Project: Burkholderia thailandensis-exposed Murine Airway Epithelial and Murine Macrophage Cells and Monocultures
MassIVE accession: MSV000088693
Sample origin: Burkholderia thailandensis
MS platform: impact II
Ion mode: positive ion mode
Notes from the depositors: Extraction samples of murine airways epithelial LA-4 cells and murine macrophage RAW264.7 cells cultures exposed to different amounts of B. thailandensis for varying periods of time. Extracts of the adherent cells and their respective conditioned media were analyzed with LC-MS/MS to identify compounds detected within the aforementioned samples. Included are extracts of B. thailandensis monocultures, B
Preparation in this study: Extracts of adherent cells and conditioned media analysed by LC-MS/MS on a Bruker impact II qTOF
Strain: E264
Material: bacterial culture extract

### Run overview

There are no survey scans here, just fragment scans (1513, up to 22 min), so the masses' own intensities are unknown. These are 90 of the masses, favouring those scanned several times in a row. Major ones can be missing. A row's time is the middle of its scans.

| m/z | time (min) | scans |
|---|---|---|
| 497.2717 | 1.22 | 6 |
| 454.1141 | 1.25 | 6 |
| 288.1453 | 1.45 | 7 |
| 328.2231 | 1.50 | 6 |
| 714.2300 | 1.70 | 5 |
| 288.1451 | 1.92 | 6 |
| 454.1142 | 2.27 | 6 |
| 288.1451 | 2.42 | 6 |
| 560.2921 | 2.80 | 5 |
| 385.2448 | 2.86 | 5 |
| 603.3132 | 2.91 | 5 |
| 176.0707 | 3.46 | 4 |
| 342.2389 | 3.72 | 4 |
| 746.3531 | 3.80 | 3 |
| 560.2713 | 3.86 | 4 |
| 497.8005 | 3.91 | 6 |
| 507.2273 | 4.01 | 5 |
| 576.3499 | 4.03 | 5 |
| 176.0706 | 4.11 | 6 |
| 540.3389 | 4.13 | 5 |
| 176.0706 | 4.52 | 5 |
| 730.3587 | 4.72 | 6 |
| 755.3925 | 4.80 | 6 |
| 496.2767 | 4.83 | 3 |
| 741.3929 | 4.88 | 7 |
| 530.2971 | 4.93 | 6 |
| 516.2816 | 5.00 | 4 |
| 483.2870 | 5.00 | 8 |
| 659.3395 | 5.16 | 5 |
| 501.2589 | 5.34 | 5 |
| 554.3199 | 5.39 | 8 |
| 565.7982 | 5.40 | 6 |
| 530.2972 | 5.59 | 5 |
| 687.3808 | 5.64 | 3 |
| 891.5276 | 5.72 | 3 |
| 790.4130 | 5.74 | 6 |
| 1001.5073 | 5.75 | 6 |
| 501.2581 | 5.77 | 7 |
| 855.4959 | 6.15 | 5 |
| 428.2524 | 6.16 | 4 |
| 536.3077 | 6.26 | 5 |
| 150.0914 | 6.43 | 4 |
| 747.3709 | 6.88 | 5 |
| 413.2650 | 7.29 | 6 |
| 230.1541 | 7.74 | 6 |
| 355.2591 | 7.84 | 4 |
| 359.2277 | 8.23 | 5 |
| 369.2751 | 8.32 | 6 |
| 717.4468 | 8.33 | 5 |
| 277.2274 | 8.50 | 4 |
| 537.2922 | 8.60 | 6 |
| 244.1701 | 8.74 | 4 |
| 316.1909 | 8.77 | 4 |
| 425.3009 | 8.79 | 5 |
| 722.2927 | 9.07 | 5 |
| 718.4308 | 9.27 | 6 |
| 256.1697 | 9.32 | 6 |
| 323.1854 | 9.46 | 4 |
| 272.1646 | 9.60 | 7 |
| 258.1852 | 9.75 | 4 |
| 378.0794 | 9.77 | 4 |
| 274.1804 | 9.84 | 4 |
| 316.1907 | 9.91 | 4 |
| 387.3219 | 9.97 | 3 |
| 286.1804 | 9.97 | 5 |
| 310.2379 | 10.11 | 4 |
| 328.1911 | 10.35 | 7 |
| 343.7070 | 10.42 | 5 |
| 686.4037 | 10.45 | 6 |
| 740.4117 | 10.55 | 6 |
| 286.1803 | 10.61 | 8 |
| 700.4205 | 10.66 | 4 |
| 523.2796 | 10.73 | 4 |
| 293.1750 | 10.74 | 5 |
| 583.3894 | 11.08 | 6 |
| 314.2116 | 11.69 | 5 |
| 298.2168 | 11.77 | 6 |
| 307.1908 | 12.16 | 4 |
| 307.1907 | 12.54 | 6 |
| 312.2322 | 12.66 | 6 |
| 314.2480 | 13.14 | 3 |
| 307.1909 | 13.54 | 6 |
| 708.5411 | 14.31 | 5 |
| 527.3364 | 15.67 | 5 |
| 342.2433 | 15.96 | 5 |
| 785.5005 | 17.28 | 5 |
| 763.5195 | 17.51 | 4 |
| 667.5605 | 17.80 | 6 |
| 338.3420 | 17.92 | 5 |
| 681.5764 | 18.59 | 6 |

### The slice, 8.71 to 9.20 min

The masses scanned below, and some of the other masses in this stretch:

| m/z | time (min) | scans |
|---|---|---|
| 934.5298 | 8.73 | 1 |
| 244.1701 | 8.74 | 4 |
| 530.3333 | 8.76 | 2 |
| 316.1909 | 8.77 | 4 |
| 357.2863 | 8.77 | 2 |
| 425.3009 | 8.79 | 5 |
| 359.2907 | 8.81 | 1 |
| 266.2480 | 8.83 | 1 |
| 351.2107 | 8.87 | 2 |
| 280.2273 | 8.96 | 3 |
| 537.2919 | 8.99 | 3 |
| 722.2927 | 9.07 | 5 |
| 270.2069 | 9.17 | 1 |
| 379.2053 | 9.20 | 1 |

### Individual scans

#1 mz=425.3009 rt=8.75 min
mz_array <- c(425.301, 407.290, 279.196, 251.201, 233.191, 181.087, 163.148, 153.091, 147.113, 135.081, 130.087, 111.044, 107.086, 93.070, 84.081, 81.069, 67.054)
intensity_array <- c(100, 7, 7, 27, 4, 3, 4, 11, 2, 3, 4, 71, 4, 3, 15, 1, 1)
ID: Best ion formula, uncertain: C23H41N2O5+.
Assigned peaks:
  425.301: C23H41N2O5+ (precursor)
  407.290: C23H39N2O4+ (H2O lost)
  279.196: C17H27O3+
  251.201: C16H27O2+
  233.191: C16H25O+
  163.148: C12H19+
  153.091: C9H13O2+
  130.087: C6H12NO2+
  111.044: C6H7O2+
  107.086: C8H11+
  93.070: C7H9+
  84.081: C5H10N+

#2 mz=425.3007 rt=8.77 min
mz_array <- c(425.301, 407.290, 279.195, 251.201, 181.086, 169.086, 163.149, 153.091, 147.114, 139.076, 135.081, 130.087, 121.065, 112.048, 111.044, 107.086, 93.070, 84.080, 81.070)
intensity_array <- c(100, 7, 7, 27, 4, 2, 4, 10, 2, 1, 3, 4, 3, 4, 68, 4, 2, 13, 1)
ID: Best ion formula, uncertain: C23H41N2O5+.
Assigned peaks:
  425.301: C23H41N2O5+ (precursor)
  407.290: C23H39N2O4+ (H2O lost)
  279.195: C17H27O3+
  251.201: C16H27O2+
  181.086: C10H13O3+
  163.149: C12H19+
  153.091: C9H13O2+
  130.087: C6H12NO2+
  111.044: C6H7O2+
  107.086: C8H11+
  84.080: C5H10N+

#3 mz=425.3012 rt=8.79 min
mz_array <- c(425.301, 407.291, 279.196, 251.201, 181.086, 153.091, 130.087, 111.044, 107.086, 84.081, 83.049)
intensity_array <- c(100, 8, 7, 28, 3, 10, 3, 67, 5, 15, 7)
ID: Best ion formula, uncertain: C23H41N2O5+.
Assigned peaks:
  425.301: C23H41N2O5+ (precursor)
  407.291: C23H39N2O4+ (H2O lost)
  279.196: C17H27O3+
  251.201: C16H27O2+
  181.086: C10H13O3+
  153.091: C9H13O2+
  130.087: C6H12NO2+
  111.044: C6H7O2+
  107.086: C8H11+
  84.081: C5H10N+
  83.049: C5H7O+

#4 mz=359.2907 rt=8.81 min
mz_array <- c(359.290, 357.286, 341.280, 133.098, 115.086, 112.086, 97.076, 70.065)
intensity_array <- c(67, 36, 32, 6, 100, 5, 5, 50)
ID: [M+H]+ of C19H38N2O4; probably 3-hydroxytetradecanoyl ornithine, CCCCCCCCCCCC(O)CC(=O)NC(CCCN)C(=O)O or a near isomer. Class: Carboxylic acids and derivatives.
Assigned peaks:
  341.280: C19H37N2O3+ (H2O lost)
  133.098: C5H13N2O2+
  115.086: C5H11N2O+
  97.076: C5H9N2+
  70.065: C4H8N+

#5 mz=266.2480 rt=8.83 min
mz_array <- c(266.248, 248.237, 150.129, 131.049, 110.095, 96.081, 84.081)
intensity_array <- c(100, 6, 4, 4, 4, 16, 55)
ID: Composition C17H32NO+; not identified further.
Assigned peaks:
  266.248: C17H32NO+ (precursor)
  248.237: C17H30N+ (H2O lost)
  150.129: C10H16N+
  110.095: C7H12N+
  96.081: C6H10N+
  84.081: C5H10N+

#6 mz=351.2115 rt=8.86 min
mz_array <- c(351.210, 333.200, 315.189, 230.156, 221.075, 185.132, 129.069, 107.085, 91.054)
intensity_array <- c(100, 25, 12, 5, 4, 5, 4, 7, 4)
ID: Neutral losses: H2O to 333.200, 2 H2O to 315.189. Low-mass fragments fit 129.069 C10H9+, 107.085 C8H11+, 91.054 C7H7+. Commonly read as 91.054 (benzyl or tropylium), though other structures fit.

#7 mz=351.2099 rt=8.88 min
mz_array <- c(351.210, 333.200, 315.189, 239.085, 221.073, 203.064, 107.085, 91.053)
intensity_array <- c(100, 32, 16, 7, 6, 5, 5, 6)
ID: Neutral losses: H2O to 333.200, 2 H2O to 315.189. Tentative formulas, best first: C19H31N2O2S+ 0.79. If right, neutral C19H30N2O2S, [M+H]+. Under C19H31N2O2S+: fragment formulas: 333.200 C19H29N2OS+, 315.189 C19H27N2S+, 239.085 C11H15N2O2S+, 107.085 C8H11+, 91.053 C7H7+.

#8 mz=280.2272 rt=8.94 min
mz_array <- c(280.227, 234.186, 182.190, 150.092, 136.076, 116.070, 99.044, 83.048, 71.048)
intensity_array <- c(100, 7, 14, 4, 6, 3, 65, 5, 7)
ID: Composition C17H30NO2+; not identified further.
Assigned peaks:
  280.227: C17H30NO2+ (precursor)
  234.186: C15H24NO+ (C2H6O lost)
  182.190: C12H24N+ (C5H6O2 lost)
  150.092: C9H12NO+
  136.076: C8H10NO+
  116.070: C5H10NO2+
  99.044: C5H7O2+
  83.048: C5H7O+
  71.048: C4H7O+

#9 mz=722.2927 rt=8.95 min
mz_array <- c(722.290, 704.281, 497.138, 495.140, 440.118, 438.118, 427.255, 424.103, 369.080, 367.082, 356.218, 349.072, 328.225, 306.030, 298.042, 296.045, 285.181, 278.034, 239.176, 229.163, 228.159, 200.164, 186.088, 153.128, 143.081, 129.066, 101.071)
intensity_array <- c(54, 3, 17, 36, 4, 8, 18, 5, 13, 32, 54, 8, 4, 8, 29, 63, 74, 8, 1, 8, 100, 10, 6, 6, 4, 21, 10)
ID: Tentative formulas, best first: C38H48N3O7S2+ 0.61. If right, neutral C38H47N3O7S2, [M+H]+. Under C38H48N3O7S2+: assigned ions: 497.138 C25H25N2O7S+, 495.140 C26H27N2O4S2+, 438.118 C24H24NO3S2+, 424.103 C23H22NO3S2+, 298.042 C9H16NO6S2+, 285.181 C14H25N2O4+, 228.159 C12H22NO3+, 200.164 C11H22NO2+, 186.088 C7H12N3O3+, 153.128 C10H17O+, 143.081 C6H11N2O2+, 129.066 C5H9N2O2+, 101.071 C4H9N2O+.

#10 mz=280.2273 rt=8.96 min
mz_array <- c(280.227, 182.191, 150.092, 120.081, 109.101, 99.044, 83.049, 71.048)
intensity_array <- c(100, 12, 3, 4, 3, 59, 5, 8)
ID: Composition C17H30NO2+; not identified further.
Assigned peaks:
  280.227: C17H30NO2+ (precursor)
  182.191: C12H24N+ (C5H6O2 lost)
  150.092: C9H12NO+
  120.081: C8H10N+
  109.101: C8H13+
  99.044: C5H7O2+
  83.049: C5H7O+

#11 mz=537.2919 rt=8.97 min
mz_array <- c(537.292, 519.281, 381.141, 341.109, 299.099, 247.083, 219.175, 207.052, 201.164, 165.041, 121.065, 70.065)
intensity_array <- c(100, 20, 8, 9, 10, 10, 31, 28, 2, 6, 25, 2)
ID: Best ion formula, uncertain: C26H41N4O8+.
Assigned peaks:
  537.292: C26H41N4O8+ (precursor)
  519.281: C26H39N4O7+ (H2O lost)
  381.141: C16H21N4O7+
  341.109: C13H17N4O7+
  299.099: C11H15N4O6+
  247.083: C11H11N4O3+
  219.175: C15H23O+
  207.052: C8H7N4O3+
  201.164: C15H21+
  165.041: C6H5N4O2+
  121.065: C8H9O+
  70.065: C4H8N+

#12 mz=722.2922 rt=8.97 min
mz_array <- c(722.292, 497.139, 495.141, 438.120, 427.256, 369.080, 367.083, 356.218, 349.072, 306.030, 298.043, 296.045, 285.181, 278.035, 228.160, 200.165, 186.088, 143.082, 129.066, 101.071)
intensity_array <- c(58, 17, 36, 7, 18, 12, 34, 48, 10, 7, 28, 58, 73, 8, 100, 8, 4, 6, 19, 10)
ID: Low-mass fragments fit 143.082 C6H11N2O2+, 129.066 C5H9N2O2+, 101.071 C4H9N2O+.

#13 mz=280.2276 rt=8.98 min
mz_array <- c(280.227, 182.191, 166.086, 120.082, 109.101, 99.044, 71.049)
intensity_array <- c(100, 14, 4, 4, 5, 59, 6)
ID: Composition C17H30NO2+; not identified further.
Assigned peaks:
  280.227: C17H30NO2+ (precursor)
  182.191: C12H24N+ (C5H6O2 lost)
  166.086: C9H12NO2+
  120.082: C8H10N+
  109.101: C8H13+
  99.044: C5H7O2+
  71.049: C4H7O+

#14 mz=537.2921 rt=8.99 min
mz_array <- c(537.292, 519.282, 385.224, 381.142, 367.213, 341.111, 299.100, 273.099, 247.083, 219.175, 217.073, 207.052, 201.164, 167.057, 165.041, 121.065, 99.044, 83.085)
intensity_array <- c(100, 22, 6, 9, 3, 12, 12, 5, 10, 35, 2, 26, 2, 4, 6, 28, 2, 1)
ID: Ion C26H41N4O8+, likely [M+H]+ of C26H40N4O8; structure open.
Assigned peaks:
  537.292: C26H41N4O8+ (precursor)
  519.282: C26H39N4O7+ (H2O lost)
  385.224: C21H29N4O3+
  381.142: C18H23NO8+•
  341.111: C15H19NO8+•
  299.100: C13H17NO7+•
  273.099: C15H15NO4+•
  247.083: C11H11N4O3+
  219.175: C15H23O+
  217.073: C10H9N4O2+
  207.052: C8H7N4O3+
  201.164: C15H21+
  167.057: C6H7N4O2+
  165.041: C6H5N4O2+
  121.065: C8H9O+
  99.044: C5H7O2+
  83.085: C6H11+

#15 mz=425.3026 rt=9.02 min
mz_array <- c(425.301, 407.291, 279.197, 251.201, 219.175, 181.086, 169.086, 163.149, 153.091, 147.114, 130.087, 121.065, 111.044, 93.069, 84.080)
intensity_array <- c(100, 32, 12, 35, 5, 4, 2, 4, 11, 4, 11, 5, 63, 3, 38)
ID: Best ion formula, uncertain: C23H41N2O5+.
Assigned peaks:
  425.301: C23H41N2O5+ (precursor)
  407.291: C23H39N2O4+ (H2O lost)
  251.201: C16H27O2+
  219.175: C15H23O+
  181.086: C10H13O3+
  163.149: C12H19+
  153.091: C9H13O2+
  130.087: C6H12NO2+
  121.065: C8H9O+
  111.044: C6H7O2+
  93.069: C7H9+
  84.080: C5H10N+

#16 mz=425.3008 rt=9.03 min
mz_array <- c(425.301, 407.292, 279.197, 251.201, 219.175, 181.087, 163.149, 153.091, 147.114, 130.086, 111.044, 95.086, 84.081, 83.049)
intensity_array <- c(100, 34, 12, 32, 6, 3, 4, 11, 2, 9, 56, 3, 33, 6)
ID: Best ion formula, uncertain: C23H41N2O5+.
Assigned peaks:
  425.301: C23H41N2O5+ (precursor)
  407.292: C23H39N2O4+ (H2O lost)
  251.201: C16H27O2+
  219.175: C15H23O+
  181.087: C10H13O3+
  163.149: C12H19+
  153.091: C9H13O2+
  130.086: C6H12NO2+
  111.044: C6H7O2+
  95.086: C7H11+
  84.081: C5H10N+
  83.049: C5H7O+

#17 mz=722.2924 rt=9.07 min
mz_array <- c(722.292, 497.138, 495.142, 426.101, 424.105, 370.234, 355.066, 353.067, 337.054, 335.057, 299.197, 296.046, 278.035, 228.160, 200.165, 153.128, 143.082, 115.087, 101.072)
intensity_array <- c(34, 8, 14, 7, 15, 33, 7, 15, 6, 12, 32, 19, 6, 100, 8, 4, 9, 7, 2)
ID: Low-mass fragments fit 143.082 C6H11N2O2+, 115.087 C5H11N2O+.

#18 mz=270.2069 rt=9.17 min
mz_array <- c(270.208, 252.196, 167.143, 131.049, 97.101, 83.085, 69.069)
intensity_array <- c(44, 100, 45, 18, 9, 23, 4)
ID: Ion C15H28NO3+, likely [M+H]+ of C15H27NO3; structure open.
Assigned peaks:
  270.208: C15H28NO3+ (precursor)
  252.196: C15H26NO2+ (H2O lost)
  167.143: C11H19O+
  131.049: C9H7O+
  97.101: C7H13+
  83.085: C6H11+
  69.069: C5H9+

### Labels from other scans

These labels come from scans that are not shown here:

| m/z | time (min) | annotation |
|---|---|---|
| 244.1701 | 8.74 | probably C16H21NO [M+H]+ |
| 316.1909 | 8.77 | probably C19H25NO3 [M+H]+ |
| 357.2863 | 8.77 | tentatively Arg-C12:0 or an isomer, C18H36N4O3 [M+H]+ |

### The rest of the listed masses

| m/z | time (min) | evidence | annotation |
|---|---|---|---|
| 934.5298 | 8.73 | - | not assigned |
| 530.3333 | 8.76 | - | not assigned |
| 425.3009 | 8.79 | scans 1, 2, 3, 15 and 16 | tentatively C23H41N2O5+ |
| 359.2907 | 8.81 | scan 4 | likely 3-hydroxytetradecanoyl ornithine or an isomer, C19H38N2O4 [M+H]+ |
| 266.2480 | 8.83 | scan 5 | C17H32NO+ |
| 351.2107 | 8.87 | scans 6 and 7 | not assigned |
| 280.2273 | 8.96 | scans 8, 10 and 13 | C17H30NO2+ |
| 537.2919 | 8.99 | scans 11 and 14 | probably C26H40N4O8 [M+H]+ |
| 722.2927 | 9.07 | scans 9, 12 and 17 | not assigned |
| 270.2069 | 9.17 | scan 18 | probably C15H27NO3 [M+H]+ |
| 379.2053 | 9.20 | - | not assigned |